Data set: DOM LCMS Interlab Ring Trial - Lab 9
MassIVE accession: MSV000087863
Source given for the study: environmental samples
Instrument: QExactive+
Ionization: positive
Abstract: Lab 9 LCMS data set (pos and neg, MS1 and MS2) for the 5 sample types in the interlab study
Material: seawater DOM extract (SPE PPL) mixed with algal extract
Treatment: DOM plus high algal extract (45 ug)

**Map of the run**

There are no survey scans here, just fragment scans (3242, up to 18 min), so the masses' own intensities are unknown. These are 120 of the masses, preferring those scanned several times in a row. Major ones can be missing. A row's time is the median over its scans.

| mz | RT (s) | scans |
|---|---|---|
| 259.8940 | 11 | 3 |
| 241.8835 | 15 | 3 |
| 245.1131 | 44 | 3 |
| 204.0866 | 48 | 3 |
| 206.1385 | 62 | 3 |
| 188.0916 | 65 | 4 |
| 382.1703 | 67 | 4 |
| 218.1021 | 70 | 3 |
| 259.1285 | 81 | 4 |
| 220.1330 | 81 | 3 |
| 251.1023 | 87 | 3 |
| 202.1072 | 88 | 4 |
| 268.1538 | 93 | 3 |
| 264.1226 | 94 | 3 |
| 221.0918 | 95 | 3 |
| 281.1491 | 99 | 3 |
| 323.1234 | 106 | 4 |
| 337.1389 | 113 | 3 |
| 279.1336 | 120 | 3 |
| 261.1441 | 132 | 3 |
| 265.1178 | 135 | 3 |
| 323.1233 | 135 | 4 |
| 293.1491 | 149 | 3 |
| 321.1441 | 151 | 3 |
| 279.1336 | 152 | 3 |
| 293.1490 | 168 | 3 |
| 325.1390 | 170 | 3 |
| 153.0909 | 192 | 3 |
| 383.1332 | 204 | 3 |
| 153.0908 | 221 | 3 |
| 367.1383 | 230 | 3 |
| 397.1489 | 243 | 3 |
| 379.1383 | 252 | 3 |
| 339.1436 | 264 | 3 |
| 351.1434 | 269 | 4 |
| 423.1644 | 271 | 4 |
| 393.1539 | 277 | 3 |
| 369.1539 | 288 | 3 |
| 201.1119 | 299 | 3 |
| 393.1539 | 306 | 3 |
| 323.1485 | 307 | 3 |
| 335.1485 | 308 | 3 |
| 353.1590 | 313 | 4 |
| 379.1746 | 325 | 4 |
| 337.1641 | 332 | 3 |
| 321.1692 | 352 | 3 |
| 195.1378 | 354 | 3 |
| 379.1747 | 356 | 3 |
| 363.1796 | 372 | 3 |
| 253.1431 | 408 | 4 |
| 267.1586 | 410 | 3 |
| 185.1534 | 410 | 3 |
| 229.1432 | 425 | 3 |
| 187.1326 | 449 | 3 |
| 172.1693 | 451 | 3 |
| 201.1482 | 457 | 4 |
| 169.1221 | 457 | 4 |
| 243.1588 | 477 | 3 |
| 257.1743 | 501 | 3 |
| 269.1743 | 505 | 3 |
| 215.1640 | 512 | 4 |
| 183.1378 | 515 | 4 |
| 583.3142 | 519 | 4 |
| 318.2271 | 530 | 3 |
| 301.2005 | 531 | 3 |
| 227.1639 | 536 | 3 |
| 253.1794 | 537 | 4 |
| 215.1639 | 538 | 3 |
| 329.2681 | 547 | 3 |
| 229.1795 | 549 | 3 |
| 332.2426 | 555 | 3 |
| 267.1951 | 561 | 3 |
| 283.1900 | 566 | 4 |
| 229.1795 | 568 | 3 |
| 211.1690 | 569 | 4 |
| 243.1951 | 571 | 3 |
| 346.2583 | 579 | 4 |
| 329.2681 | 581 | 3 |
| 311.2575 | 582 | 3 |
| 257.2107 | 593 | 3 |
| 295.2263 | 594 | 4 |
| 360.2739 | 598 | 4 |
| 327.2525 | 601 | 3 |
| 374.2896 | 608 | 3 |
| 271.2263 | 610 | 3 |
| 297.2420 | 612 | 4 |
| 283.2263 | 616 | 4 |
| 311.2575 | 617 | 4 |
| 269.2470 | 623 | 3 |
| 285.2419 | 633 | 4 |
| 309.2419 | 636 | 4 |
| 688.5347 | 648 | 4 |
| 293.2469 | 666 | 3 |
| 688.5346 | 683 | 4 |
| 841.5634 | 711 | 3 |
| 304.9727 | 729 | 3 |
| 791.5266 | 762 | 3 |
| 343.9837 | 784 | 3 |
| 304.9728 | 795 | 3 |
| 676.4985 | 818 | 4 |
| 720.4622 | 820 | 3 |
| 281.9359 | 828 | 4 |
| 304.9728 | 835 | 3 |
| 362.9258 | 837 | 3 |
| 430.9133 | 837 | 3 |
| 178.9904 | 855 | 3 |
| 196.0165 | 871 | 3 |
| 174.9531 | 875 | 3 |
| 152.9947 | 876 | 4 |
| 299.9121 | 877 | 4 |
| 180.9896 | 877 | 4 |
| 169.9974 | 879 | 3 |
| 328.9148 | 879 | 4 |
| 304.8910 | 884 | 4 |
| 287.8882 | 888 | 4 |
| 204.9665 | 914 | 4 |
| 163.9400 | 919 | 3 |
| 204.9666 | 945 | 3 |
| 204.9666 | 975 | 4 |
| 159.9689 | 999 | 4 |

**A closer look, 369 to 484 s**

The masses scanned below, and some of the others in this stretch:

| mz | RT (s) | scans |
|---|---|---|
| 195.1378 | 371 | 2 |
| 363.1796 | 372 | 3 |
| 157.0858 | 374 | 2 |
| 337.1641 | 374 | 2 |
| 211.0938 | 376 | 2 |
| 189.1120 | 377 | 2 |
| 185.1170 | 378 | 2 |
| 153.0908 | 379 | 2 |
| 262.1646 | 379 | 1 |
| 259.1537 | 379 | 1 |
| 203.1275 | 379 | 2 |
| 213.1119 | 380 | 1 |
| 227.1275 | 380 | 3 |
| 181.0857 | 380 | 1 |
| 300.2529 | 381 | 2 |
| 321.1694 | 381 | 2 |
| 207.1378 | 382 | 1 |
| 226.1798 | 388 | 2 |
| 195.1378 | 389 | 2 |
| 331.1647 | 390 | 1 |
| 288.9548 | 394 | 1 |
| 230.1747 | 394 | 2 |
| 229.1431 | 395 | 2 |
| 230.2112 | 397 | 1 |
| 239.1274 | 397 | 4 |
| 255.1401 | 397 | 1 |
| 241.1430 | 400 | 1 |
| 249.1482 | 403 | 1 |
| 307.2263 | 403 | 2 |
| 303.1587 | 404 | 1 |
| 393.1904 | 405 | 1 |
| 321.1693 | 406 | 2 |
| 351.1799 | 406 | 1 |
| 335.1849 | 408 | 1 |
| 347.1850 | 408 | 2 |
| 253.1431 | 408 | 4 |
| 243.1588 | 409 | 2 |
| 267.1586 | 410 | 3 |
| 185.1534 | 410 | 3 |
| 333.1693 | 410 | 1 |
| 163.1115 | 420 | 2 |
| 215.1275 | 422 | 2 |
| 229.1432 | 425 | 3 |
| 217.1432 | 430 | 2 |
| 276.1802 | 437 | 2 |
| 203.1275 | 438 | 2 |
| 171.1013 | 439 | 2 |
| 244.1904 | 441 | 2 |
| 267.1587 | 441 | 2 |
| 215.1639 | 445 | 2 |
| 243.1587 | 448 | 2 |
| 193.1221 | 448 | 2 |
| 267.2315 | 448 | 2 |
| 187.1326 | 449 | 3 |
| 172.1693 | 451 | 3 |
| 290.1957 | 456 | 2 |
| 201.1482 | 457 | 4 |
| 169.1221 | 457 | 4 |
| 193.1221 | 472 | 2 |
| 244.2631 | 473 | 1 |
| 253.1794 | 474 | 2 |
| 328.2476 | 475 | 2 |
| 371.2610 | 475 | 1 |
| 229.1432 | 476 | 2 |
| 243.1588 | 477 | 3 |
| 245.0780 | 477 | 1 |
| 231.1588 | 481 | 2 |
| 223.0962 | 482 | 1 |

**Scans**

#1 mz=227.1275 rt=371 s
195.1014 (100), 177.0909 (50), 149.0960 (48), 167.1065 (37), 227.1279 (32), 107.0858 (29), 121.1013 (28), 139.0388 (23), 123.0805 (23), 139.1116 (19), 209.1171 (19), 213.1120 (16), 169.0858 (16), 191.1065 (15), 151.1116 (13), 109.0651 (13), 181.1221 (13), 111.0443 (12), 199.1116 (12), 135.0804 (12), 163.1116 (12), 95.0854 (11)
Ion C12H19O4+, likely [M+H]+ of C12H18O4; structure open.
Peaks:
  95.0854 C7H11+ (loss of C5H8O4)
  107.0858 C8H11+ (loss of C4H8O4)
  109.0651 C7H9O+ (loss of C5H10O3)
  111.0443 C6H7O2+ (loss of C6H12O2)
  121.1013 C9H13+ (loss of C3H6O4)
  123.0805 C8H11O+ (loss of C4H8O3)
  135.0804 C9H11O+ (loss of C3H8O3)
  139.0388 C7H7O3+ (loss of C5H12O)
  139.1116 C9H15O+ (loss of C3H4O3)
  149.0960 C10H13O+ (loss of C2H6O3)
  151.1116 C10H15O+ (loss of C2H4O3)
  163.1116 C11H15O+ (loss of CH2O2 + H2O)
  167.1065 C10H15O2+ (loss of C2H4O2)
  169.0858 C9H13O3+ (loss of C3H6O)
  177.0909 C11H13O2+
  181.1221 C11H17O2+ (loss of CH2O2)
  191.1065 C12H15O2+ (loss of 2 H2O)
  195.1014 C11H15O3+ (loss of CH4O)
  209.1171 C12H17O3+ (loss of H2O)
  213.1120 C11H17O4+ (loss of CH2)
  227.1279 C12H19O4+ (precursor)

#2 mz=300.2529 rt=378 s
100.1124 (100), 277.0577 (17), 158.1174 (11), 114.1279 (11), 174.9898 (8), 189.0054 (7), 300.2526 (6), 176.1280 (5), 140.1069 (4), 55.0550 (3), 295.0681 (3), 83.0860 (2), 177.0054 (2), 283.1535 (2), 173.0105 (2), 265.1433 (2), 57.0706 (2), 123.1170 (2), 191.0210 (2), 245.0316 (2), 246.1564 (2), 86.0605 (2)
Composition C17H34NO3+; not identified further.
Peaks:
  100.1124 C6H14N+
  114.1279 C7H16N+ (loss of C10H18O3)
  140.1069 C8H14NO+ (loss of C9H20O2)
  158.1174 C8H16NO2+ (loss of C9H18O)
  176.1280 C8H18NO3+ (loss of C9H16)
  300.2526 C17H34NO3+ (precursor)

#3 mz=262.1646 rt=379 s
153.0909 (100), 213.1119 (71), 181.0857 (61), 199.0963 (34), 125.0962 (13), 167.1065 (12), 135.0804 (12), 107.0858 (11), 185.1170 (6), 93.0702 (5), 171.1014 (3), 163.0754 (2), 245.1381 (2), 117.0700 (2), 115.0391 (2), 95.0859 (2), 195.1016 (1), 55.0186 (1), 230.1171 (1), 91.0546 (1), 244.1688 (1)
Ion C12H24NO5+, likely [M+NH4]+ of C12H20O5; structure open.
Candidates for C12H20O5 [M+NH4]+, with the chance of each:
  dimethyl 4-oxodecanedioate, COC(=O)CCCCCC(=O)CCC(=O)OC (0.42)
  dimethyl 5-oxodecanedioate, COC(=O)CCCCC(=O)CCCC(=O)OC (0.04)
  none of these (0.54)
Peaks:
  93.0702 C7H9+
  107.0858 C8H11+
  125.0962 C8H13O+ (loss of C4H11NO4)
  135.0804 C9H11O+
  153.0909 C9H13O2+
  167.1065 C10H15O2+
  181.0857 C10H13O3+
  185.1170 C10H17O3+ (loss of C2H7NO2)
  199.0963 C10H15O4+
  213.1119 C11H17O4+

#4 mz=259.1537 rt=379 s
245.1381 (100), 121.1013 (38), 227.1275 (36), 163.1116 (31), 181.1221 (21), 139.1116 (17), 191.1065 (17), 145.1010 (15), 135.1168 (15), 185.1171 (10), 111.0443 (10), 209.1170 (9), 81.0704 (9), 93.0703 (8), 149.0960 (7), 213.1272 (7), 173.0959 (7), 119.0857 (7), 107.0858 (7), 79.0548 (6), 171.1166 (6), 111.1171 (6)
Ion C13H23O5+, likely [M+H]+ of C13H22O5; structure open.
Peaks:
  79.0548 C6H7+ (loss of C7H16O5)
  81.0704 C6H9+ (loss of C7H14O5)
  93.0703 C7H9+ (loss of C6H14O5)
  107.0858 C8H11+ (loss of C5H12O5)
  111.0443 C6H7O2+ (loss of C7H16O3)
  111.1171 C8H15+ (loss of C5H8O5)
  119.0857 C9H11+
  121.1013 C9H13+ (loss of C4H10O5)
  135.1168 C10H15+ (loss of C3H8O5)
  139.1116 C9H15O+ (loss of C4H8O4)
  145.1010 C11H13+
  149.0960 C10H13O+
  163.1116 C11H15O+
  173.0959 C12H13O+
  181.1221 C11H17O2+ (loss of C2H6O3)
  185.1171 C10H17O3+ (loss of C3H6O2)
  191.1065 C12H15O2+
  209.1170 C12H17O3+
  227.1275 C12H19O4+ (loss of CH4O)
  245.1381 C12H21O5+ (loss of CH2)

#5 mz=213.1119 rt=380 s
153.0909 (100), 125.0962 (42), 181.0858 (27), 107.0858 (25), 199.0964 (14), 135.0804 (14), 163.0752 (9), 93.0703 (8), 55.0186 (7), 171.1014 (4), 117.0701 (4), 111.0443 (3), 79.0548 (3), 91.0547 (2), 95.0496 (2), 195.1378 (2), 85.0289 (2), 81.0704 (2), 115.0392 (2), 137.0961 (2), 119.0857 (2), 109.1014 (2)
Level 3: related to the [M+H-H2O]+ ion of Genipin, COC(=O)C1=COC(O)C2C(CO)=CCC12, with +H4 (+4.0313 Da). Ion formula C11H17O4+. The scaffold is a hypothesis.
Peaks:
  55.0186 C3H3O+ (loss of C8H14O3)
  79.0548 C6H7+ (loss of C5H10O4)
  81.0704 C6H9+ (loss of C5H8O4)
  91.0547 C7H7+ (loss of C4H10O4)
  93.0703 C7H9+ (loss of C4H8O4)
  95.0496 C6H7O+ (loss of C5H10O3)
  107.0858 C8H11+ (loss of C3H6O4)
  109.1014 C8H13+ (loss of C3H4O4)
  125.0962 C8H13O+ (loss of C3H4O3)
  135.0804 C9H11O+ (loss of C2H6O3)
  137.0961 C9H13O+ (loss of C2H4O3)
  153.0909 C9H13O2+ (loss of C2H4O2)
  163.0752 C10H11O2+
  171.1014 C9H15O3+ (loss of C2H2O)
  181.0858 C10H13O3+ (loss of CH4O)
  199.0964 C10H15O4+ (loss of CH2)

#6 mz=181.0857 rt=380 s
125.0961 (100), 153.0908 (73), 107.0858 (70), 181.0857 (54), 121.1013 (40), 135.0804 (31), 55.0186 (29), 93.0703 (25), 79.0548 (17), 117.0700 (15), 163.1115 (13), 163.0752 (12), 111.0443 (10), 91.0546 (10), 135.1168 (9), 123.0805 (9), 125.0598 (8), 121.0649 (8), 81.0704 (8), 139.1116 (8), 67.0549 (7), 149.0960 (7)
Composition C10H13O3+; not identified further.
Peaks:
  55.0186 C3H3O+ (loss of C7H10O2)
  67.0549 C5H7+ (loss of C5H6O3)
  79.0548 C6H7+ (loss of C4H6O3)
  81.0704 C6H9+ (loss of C4H4O3)
  91.0546 C7H7+ (loss of C3H6O3)
  93.0703 C7H9+ (loss of C3H4O3)
  107.0858 C8H11+ (loss of C2H2O3)
  111.0443 C6H7O2+ (loss of C4H6O)
  117.0700 C9H9+ (loss of CH2O2 + H2O)
  121.0649 C8H9O+ (loss of C2H4O2)
  123.0805 C8H11O+ (loss of C2H2O2)
  125.0598 C7H9O2+ (loss of C3H4O)
  125.0961 C8H13O+ (loss of C2O2)
  135.0804 C9H11O+ (loss of CH2O2)
  153.0908 C9H13O2+ (loss of CO)
  163.0752 C10H11O2+ (loss of H2O)
  181.0857 C10H13O3+ (precursor)

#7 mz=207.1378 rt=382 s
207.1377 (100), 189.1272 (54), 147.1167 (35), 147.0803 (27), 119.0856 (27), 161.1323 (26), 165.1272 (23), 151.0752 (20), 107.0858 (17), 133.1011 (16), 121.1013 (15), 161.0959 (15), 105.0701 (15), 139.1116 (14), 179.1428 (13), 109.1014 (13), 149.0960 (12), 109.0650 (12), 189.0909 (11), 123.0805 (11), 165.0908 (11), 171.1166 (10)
Composition C13H19O2+; not identified further.
Peaks:
  105.0701 C8H9+ (loss of C5H10O2)
  107.0858 C8H11+ (loss of C5H8O2)
  109.0650 C7H9O+ (loss of C6H10O)
  109.1014 C8H13+ (loss of C5H6O2)
  119.0856 C9H11+ (loss of C4H8O2)
  121.1013 C9H13+ (loss of C4H6O2)
  123.0805 C8H11O+ (loss of C5H8O)
  133.1011 C10H13+ (loss of C3H6O2)
  139.1116 C9H15O+ (loss of C4H4O)
  147.0803 C10H11O+ (loss of C3H8O)
  147.1167 C11H15+ (loss of C2H4O2)
  149.0960 C10H13O+ (loss of C3H6O)
  151.0752 C9H11O2+ (loss of C4H8)
  161.0959 C11H13O+ (loss of C2H6O)
  161.1323 C12H17+ (loss of CH2O2)
  165.0908 C10H13O2+ (loss of C3H6)
  165.1272 C11H17O+ (loss of C2H2O)
  171.1166 C13H15+ (loss of 2 H2O)
  179.1428 C12H19O+ (loss of CO)
  189.1272 C13H17O+ (loss of H2O)
  207.1377 C13H19O2+ (precursor)

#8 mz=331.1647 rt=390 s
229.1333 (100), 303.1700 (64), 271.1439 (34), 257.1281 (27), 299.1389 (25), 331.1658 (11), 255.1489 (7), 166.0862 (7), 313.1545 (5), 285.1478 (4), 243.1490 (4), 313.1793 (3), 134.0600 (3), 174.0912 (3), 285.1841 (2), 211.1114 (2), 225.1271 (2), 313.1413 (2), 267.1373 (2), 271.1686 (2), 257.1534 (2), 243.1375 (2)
Ion C18H23N2O4+, likely [M+H]+ of C18H22N2O4; structure open.
Peaks:
  166.0862 C9H12NO2+ (loss of C9H11NO2)
  229.1333 C14H17N2O+ (loss of C4H6O3)
  243.1490 C15H19N2O+ (loss of C3H4O3)
  255.1489 C16H19N2O+ (loss of C2H4O3)
  257.1281 C15H17N2O2+ (loss of C3H6O2)
  271.1439 C16H19N2O2+ (loss of C2H4O2)
  299.1389 C17H19N2O3+ (loss of CH4O)
  303.1700 C17H23N2O3+ (loss of CO)
  313.1545 C18H21N2O3+ (loss of H2O)
  331.1658 C18H23N2O4+ (precursor)

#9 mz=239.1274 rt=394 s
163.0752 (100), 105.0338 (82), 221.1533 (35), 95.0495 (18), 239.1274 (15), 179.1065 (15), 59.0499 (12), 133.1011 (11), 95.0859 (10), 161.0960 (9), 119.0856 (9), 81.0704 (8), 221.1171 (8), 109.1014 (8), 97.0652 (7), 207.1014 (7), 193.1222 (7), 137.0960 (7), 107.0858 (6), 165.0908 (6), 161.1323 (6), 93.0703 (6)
Ion C13H19O4+, likely [M+H]+ of C13H18O4; structure open.
Peaks:
  59.0499 C3H7O+ (loss of C10H12O3)
  81.0704 C6H9+ (loss of C7H10O4)
  93.0703 C7H9+ (loss of C6H10O4)
  95.0495 C6H7O+ (loss of C7H12O3)
  95.0859 C7H11+ (loss of C6H8O4)
  97.0652 C6H9O+ (loss of C7H10O3)
  105.0338 C7H5O+ (loss of C6H14O3)
  107.0858 C8H11+ (loss of C5H8O4)
  109.1014 C8H13+ (loss of C5H6O4)
  119.0856 C9H11+ (loss of C4H8O4)
  133.1011 C10H13+ (loss of C3H6O4)
  137.0960 C9H13O+ (loss of C4H6O3)
  161.0960 C11H13O+ (loss of C2H6O3)
  161.1323 C12H17+ (loss of CH2O4)
  163.0752 C10H11O2+ (loss of C3H8O2)
  165.0908 C10H13O2+ (loss of C3H6O2)
  179.1065 C11H15O2+ (loss of C2H4O2)
  193.1222 C12H17O2+ (loss of CH2O2)
  207.1014 C12H15O3+ (loss of CH4O)
  221.1171 C13H17O3+ (loss of H2O)
  239.1274 C13H19O4+ (precursor)

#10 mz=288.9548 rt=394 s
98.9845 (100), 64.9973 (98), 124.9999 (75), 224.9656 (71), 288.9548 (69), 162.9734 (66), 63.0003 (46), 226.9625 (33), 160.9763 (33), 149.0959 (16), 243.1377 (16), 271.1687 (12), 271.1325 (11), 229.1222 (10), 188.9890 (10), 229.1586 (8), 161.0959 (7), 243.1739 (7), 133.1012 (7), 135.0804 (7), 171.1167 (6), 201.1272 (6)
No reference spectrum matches. No formula scored well.

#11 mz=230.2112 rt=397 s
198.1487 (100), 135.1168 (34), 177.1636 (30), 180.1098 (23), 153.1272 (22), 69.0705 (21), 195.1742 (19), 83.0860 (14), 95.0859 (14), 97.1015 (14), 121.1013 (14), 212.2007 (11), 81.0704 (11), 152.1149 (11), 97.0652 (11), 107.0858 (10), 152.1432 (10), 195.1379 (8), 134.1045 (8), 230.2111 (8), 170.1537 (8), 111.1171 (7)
Composition C13H28NO2+; not identified further.
Peaks:
  69.0705 C5H9+ (loss of C8H19NO2)
  81.0704 C6H9+
  83.0860 C6H11+ (loss of C7H17NO2)
  95.0859 C7H11+
  97.0652 C6H9O+
  97.1015 C7H13+ (loss of C6H15NO2)
  107.0858 C8H11+
  111.1171 C8H15+ (loss of C5H13NO2)
  121.1013 C9H13+
  135.1168 C10H15+
  152.1432 C10H18N+
  153.1272 C10H17O+
  170.1537 C10H20NO+ (loss of C3H8O)
  177.1636 C13H21+ (loss of 2 H2O + NH3)
  195.1742 C13H23O+ (loss of H2O + NH3)
  212.2007 C13H26NO+ (loss of H2O)
  230.2111 C13H28NO2+ (precursor)

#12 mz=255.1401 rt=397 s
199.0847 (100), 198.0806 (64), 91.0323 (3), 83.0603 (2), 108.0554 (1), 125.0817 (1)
Best ion formula, uncertain: C14H21O4+. What was isolated is the M+2 isotope of that ion.

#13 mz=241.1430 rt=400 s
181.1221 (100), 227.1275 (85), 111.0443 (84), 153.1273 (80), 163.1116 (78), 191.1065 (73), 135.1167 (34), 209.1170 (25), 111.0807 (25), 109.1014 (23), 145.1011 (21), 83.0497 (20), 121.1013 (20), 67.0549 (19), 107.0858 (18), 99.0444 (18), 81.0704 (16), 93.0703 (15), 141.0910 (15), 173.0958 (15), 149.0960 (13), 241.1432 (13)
Ion C13H21O4+, likely [M+H]+ of C13H20O4; structure open.
Candidates for C13H20O4 [M+H]+, with the chance of each:
  methyl 7-(3-hydroxy-5-oxocyclopenten-1-yl)heptanoate, COC(=O)CCCCCCC1=CC(O)CC1=O (0.09)
  methyl 7-(2,5-dioxocyclopentyl)heptanoate, COC(=O)CCCCCCC1C(=O)CCC1=O (0.09)
  methyl 7-(2-methyl-5-oxo-2H-furan-4-yl)heptanoate, COC(=O)CCCCCCC1=CC(C)OC1=O (0.04)
  methyl 7-(4-hydroxy-5-oxocyclopenten-1-yl)heptanoate, COC(=O)CCCCCCC1=CCC(O)C1=O (0.04)
  none of these (0.74)
Peaks:
  67.0549 C5H7+ (loss of C8H14O4)
  81.0704 C6H9+ (loss of C7H12O4)
  83.0497 C5H7O+ (loss of C8H14O3)
  93.0703 C7H9+ (loss of C6H12O4)
  99.0444 C5H7O2+ (loss of C8H14O2)
  107.0858 C8H11+ (loss of C5H10O4)
  109.1014 C8H13+ (loss of C5H8O4)
  111.0443 C6H7O2+ (loss of C7H14O2)
  111.0807 C7H11O+ (loss of C6H10O3)
  121.1013 C9H13+ (loss of C4H8O4)
  135.1167 C10H15+ (loss of C3H6O4)
  141.0910 C8H13O2+ (loss of C5H8O2)
  145.1011 C11H13+
  149.0960 C10H13O+ (loss of C3H8O3)
  153.1273 C10H17O+ (loss of C3H4O3)
  163.1116 C11H15O+ (loss of C2H6O3)
  173.0958 C12H13O+
  181.1221 C11H17O2+ (loss of C2H4O2)
  191.1065 C12H15O2+
  209.1170 C12H17O3+ (loss of CH4O)
  227.1275 C12H19O4+ (loss of CH2)
  241.1432 C13H21O4+ (precursor)

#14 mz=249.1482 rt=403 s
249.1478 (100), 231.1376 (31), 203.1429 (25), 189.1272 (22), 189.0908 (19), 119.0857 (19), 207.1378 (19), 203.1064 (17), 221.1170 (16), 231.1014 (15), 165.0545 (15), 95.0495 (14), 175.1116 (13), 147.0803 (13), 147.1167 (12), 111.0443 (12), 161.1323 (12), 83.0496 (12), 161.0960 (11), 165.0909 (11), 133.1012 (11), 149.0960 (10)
Ion C15H21O3+, likely [M+H]+ of C15H20O3; structure open. Class: Prenol lipids.
Peaks:
  83.0496 C5H7O+ (loss of C10H14O2)
  95.0495 C6H7O+ (loss of C9H14O2)
  111.0443 C6H7O2+ (loss of C9H14O)
  119.0857 C9H11+ (loss of C6H10O3)
  133.1012 C10H13+ (loss of C5H8O3)
  147.0803 C10H11O+ (loss of C5H10O2)
  147.1167 C11H15+ (loss of C4H6O3)
  149.0960 C10H13O+ (loss of C5H8O2)
  161.0960 C11H13O+ (loss of C4H8O2)
  161.1323 C12H17+ (loss of C3H4O3)
  165.0545 C9H9O3+ (loss of C6H12)
  165.0909 C10H13O2+ (loss of C5H8O)
  175.1116 C12H15O+ (loss of C3H6O2)
  189.0908 C12H13O2+ (loss of C3H8O)
  189.1272 C13H17O+ (loss of C2H4O2)
  203.1064 C13H15O2+ (loss of C2H6O)
  203.1429 C14H19O+ (loss of CH2O2)
  207.1378 C13H19O2+ (loss of C2H2O)
  221.1170 C13H17O3+ (loss of C2H4)
  231.1376 C15H19O2+ (loss of H2O)
  249.1478 C15H21O3+ (precursor)

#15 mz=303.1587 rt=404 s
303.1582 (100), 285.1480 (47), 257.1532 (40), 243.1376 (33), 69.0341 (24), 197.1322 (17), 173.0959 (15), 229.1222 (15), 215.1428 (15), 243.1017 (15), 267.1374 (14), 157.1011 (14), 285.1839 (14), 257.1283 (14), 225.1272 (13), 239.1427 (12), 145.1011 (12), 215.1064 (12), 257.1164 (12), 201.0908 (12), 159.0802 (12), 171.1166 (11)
Composition C18H23O4+; not identified further.
Peaks:
  69.0341 C4H5O+
  145.1011 C11H13+ (loss of C7H10O4)
  157.1011 C12H13+ (loss of C6H10O4)
  159.0802 C11H11O+ (loss of C7H12O3)
  171.1166 C13H15+ (loss of C5H8O4)
  173.0959 C12H13O+ (loss of C6H10O3)
  197.1322 C15H17+ (loss of C3H6O4)
  201.0908 C13H13O2+ (loss of C5H10O2)
  215.1064 C14H15O2+ (loss of C4H8O2)
  215.1428 C15H19O+ (loss of C3H4O3)
  225.1272 C16H17O+ (loss of C2H6O3)
  229.1222 C15H17O2+ (loss of C3H6O2)
  239.1427 C17H19O+ (loss of CH2O2 + H2O)
  243.1017 C15H15O3+ (loss of C3H8O)
  243.1376 C16H19O2+ (loss of C2H4O2)
  303.1582 C18H23O4+ (precursor)

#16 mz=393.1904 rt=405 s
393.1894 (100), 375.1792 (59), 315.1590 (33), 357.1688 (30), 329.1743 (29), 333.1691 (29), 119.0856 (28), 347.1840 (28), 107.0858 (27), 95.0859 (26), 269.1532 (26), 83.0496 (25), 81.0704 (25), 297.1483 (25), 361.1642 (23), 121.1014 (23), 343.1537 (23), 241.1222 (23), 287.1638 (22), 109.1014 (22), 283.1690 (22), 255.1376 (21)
Ion C21H29O7+, likely [M+H]+ of C21H28O7; structure open. Class: Prenol lipids.
Peaks:
  81.0704 C6H9+
  83.0496 C5H7O+
  95.0859 C7H11+
  107.0858 C8H11+
  109.1014 C8H13+
  119.0856 C9H11+
  121.1014 C9H13+
  241.1222 C16H17O2+ (loss of C5H12O5)
  255.1376 C17H19O2+ (loss of C4H10O5)
  283.1690 C19H23O2+ (loss of C2H6O5)
  287.1638 C18H23O3+ (loss of C3H6O4)
  297.1483 C19H21O3+
  315.1590 C19H23O4+ (loss of C2H6O3)
  393.1894 C21H29O7+ (precursor)

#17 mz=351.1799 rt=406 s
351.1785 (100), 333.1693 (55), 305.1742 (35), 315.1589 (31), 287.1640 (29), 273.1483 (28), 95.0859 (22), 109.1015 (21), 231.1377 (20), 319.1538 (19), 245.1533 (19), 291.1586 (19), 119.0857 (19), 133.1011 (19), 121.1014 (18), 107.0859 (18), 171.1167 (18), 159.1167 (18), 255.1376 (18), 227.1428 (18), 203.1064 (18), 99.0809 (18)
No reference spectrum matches. No formula scored well. Mass differences fit CH4O to 319.1538, 2 H2O to 315.1589, CH2O2 + H2O to 287.1640, C6H12O6 to 171.1167. By mass alone: 171.1167 C13H15+, 159.1167 C12H15+, 133.1011 C10H13+, 121.1014 C9H13+, 119.0857 C9H11+, 109.1015 C8H13+, 107.0859 C8H11+, 99.0809 C6H11O+, 95.0859 C7H11+.

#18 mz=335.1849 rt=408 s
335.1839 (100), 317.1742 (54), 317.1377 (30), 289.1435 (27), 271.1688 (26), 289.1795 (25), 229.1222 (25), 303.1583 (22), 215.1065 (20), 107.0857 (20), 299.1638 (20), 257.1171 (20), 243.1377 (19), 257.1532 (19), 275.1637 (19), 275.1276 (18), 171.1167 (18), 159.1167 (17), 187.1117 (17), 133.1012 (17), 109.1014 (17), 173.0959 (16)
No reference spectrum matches. No formula scored well. Mass differences fit 2 H2O to 299.1638, CH2O2 to 289.1795, C2H6O to 289.1435, CH2O2 + H2O to 271.1688. By mass alone: 159.1167 C12H15+, 133.1012 C10H13+, 109.1014 C8H13+, 107.0857 C8H11+.

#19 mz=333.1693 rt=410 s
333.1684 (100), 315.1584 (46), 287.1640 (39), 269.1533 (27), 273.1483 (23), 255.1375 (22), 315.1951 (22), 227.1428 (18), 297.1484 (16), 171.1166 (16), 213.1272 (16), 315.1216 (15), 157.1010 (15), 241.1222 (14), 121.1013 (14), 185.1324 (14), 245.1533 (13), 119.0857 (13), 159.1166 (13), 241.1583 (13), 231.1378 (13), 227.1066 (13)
Composition C19H25O5+; not identified further.
Peaks:
  119.0857 C9H11+
  121.1013 C9H13+
  157.1010 C12H13+ (loss of C7H12O5)
  159.1166 C12H15+ (loss of C7H10O5)
  171.1166 C13H15+ (loss of C6H10O5)
  185.1324 C14H17+ (loss of C5H8O5)
  213.1272 C15H17O+ (loss of C4H8O4)
  227.1066 C15H15O2+ (loss of C4H10O3)
  227.1428 C16H19O+ (loss of C3H6O4)
  231.1378 C15H19O2+ (loss of C4H6O3)
  241.1222 C16H17O2+ (loss of C3H8O3)
  241.1583 C17H21O+ (loss of C2H4O4)
  245.1533 C16H21O2+ (loss of C3H4O3)
  269.1533 C18H21O2+ (loss of CH2O2 + H2O)
  273.1483 C17H21O3+ (loss of C2H4O2)
  287.1640 C18H23O3+ (loss of CH2O2)
  297.1484 C19H21O3+ (loss of 2 H2O)
  333.1684 C19H25O5+ (precursor)

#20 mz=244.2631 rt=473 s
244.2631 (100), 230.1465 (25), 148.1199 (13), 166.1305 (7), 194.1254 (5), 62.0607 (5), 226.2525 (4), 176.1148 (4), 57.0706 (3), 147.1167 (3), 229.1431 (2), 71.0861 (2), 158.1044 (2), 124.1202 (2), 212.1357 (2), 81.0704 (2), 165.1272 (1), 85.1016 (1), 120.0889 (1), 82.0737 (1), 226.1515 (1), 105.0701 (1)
Ion C15H34NO+, likely [M+H]+ of C15H33NO; structure open.

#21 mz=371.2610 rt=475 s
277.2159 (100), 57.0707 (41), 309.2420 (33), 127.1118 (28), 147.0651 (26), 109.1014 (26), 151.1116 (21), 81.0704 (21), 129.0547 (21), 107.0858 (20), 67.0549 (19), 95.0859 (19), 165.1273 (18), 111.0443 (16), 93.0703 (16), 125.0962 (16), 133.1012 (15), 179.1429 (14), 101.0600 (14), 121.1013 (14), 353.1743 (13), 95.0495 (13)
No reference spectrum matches. No formula scored well. By mass alone: 165.1273 C11H17O+, 151.1116 C10H15O+, 133.1012 C10H13+, 129.0547 C6H9O3+, 127.1118 C8H15O+, 125.0962 C8H13O+, 121.1013 C9H13+, 111.0443 C6H7O2+, 109.1014 C8H13+, 107.0858 C8H11+, 101.0600 C5H9O2+, 95.0859 C7H11+, 95.0495 C6H7O+, 93.0703 C7H9+, 81.0704 C6H9+.

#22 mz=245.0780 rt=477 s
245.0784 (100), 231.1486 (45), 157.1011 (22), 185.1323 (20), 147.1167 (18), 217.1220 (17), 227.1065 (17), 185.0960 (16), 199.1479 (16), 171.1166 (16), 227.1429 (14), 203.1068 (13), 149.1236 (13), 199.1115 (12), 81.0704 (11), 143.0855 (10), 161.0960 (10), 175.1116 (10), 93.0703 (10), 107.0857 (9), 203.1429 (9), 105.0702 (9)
Ion C12H14NaO4+, likely [M+Na]+ of C12H14O4; structure open.

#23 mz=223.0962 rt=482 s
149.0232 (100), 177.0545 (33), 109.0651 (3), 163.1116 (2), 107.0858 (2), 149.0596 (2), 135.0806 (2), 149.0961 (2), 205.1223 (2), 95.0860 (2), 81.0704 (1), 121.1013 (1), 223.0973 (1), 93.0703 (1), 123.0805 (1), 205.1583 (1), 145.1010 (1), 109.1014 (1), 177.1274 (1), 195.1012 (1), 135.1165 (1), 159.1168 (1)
Appears at about the same time as scan 22, and together they fit one molecule, C12H14O4, as [M+Na]+ there and [M+H]+ here. [M+H]+ of C12H14O4; a weak lead is Diethyl phthalate, CCOC(=O)c1ccccc1C(=O)OCC or something close to it.
Candidates for C12H14O4 [M+H]+, with the chance of each:
  Diethyl phthalate, CCOC(=O)c1ccccc1C(=O)OCC (0.46)
  none of these (0.54)
Peaks:
  149.0232 C8H5O3+ (loss of C4H10O)
  177.0545 C10H9O3+ (loss of C2H6O)
  223.0973 C12H15O4+ (precursor)

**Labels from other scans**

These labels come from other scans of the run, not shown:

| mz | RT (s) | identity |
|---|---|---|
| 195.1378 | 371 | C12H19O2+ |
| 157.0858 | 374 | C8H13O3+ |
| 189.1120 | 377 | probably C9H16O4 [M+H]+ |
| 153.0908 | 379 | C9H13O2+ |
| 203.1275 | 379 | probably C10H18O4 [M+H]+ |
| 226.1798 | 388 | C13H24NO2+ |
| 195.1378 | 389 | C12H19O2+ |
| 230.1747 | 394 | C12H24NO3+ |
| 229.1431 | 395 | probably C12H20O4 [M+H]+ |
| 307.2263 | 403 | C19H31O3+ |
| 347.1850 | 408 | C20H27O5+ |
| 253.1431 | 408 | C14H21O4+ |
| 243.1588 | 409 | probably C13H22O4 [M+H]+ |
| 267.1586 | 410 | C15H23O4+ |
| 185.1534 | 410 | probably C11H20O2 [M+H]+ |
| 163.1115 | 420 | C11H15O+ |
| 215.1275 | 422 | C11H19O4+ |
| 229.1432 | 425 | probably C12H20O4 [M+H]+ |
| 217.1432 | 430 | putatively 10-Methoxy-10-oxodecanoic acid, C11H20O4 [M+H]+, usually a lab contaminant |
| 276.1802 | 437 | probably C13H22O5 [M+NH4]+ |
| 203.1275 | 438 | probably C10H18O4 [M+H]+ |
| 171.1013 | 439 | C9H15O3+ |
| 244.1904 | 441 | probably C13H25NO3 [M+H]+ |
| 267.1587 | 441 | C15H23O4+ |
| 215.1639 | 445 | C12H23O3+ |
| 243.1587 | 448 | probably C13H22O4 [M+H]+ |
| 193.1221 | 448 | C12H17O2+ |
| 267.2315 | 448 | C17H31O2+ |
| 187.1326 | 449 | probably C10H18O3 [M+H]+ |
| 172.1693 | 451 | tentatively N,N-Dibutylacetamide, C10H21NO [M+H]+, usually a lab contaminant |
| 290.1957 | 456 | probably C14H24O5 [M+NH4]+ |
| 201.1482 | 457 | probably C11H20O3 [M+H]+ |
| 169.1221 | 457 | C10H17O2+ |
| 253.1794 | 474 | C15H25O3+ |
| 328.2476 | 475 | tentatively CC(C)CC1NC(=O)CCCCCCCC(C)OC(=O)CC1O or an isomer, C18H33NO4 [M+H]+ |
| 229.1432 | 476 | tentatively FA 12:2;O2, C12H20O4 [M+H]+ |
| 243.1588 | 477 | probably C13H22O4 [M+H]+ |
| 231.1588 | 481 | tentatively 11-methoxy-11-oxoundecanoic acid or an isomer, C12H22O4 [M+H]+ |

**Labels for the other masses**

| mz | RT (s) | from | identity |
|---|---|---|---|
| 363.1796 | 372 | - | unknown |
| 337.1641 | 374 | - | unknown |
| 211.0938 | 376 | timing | probably [M+Na]+ of the molecule that gives 189.1120 (C9H16O4) |
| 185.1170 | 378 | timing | probably [M+H-H2O]+ of the molecule that gives 203.1275 (C10H18O4) |
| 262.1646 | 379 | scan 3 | probably C12H20O5 [M+NH4]+ |
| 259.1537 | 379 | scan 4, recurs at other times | probably C13H22O5 [M+H]+ (perhaps background, or a peak's tail) |
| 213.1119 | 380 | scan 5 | C11H17O4+ |
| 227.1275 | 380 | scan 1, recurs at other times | probably C12H18O4 [M+H]+ (perhaps background, or a peak's tail) |
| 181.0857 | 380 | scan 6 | C10H13O3+ |
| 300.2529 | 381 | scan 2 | C17H34NO3+ |
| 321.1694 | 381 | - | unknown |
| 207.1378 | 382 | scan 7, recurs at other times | C13H19O2+ (perhaps background, or a peak's tail) |
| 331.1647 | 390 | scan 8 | probably C18H22N2O4 [M+H]+ |
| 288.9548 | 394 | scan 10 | unknown |
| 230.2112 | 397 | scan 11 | C13H28NO2+ |
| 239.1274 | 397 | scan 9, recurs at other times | probably C13H18O4 [M+H]+ (perhaps background, or a peak's tail) |
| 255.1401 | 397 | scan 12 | perhaps an isotope peak of C14H21O4+ |
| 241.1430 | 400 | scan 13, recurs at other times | probably C13H20O4 [M+H]+ (perhaps background, or a peak's tail) |
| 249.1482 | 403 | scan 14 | probably C15H20O3 [M+H]+ |
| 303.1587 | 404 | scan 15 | C18H23O4+ |
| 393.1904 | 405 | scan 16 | probably C21H28O7 [M+H]+ |
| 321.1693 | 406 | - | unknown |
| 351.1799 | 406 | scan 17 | unknown |
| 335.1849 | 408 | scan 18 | unknown |
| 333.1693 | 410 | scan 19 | C19H25O5+ |
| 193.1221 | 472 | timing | probably [M+H-2H2O]+ of the molecule that gives 229.1432 (tentatively FA 12:2;O2) |
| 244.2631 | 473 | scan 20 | probably C15H33NO [M+H]+ |
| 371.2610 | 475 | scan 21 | unknown |
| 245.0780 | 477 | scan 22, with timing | probably [M+Na]+ of the molecule that gives 223.0962 (tentatively Diethyl phthalate or an isomer), usually a lab contaminant |
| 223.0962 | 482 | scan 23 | tentatively Diethyl phthalate or an isomer, C12H14O4 [M+H]+, usually a lab contaminant |

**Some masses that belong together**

- At 377 s, 2 masses probably come from one molecule, C9H16O4: 189.1120 [M+H]+ and 211.0938 [M+Na]+.
- At 379 s, 2 masses probably come from one molecule, C10H18O4: 203.1275 [M+H]+ and 185.1170 [M+H-H2O]+.
- At 476 s, 2 masses probably come from one molecule, tentatively FA 12:2;O2 (C12H20O4): 229.1432 [M+H]+ and 193.1221 [M+H-2H2O]+.
- At 482 s, 2 masses probably come from one molecule, tentatively Diethyl phthalate or an isomer (C12H14O4), usually a lab contaminant: 223.0962 [M+H]+ and 245.0780 [M+Na]+.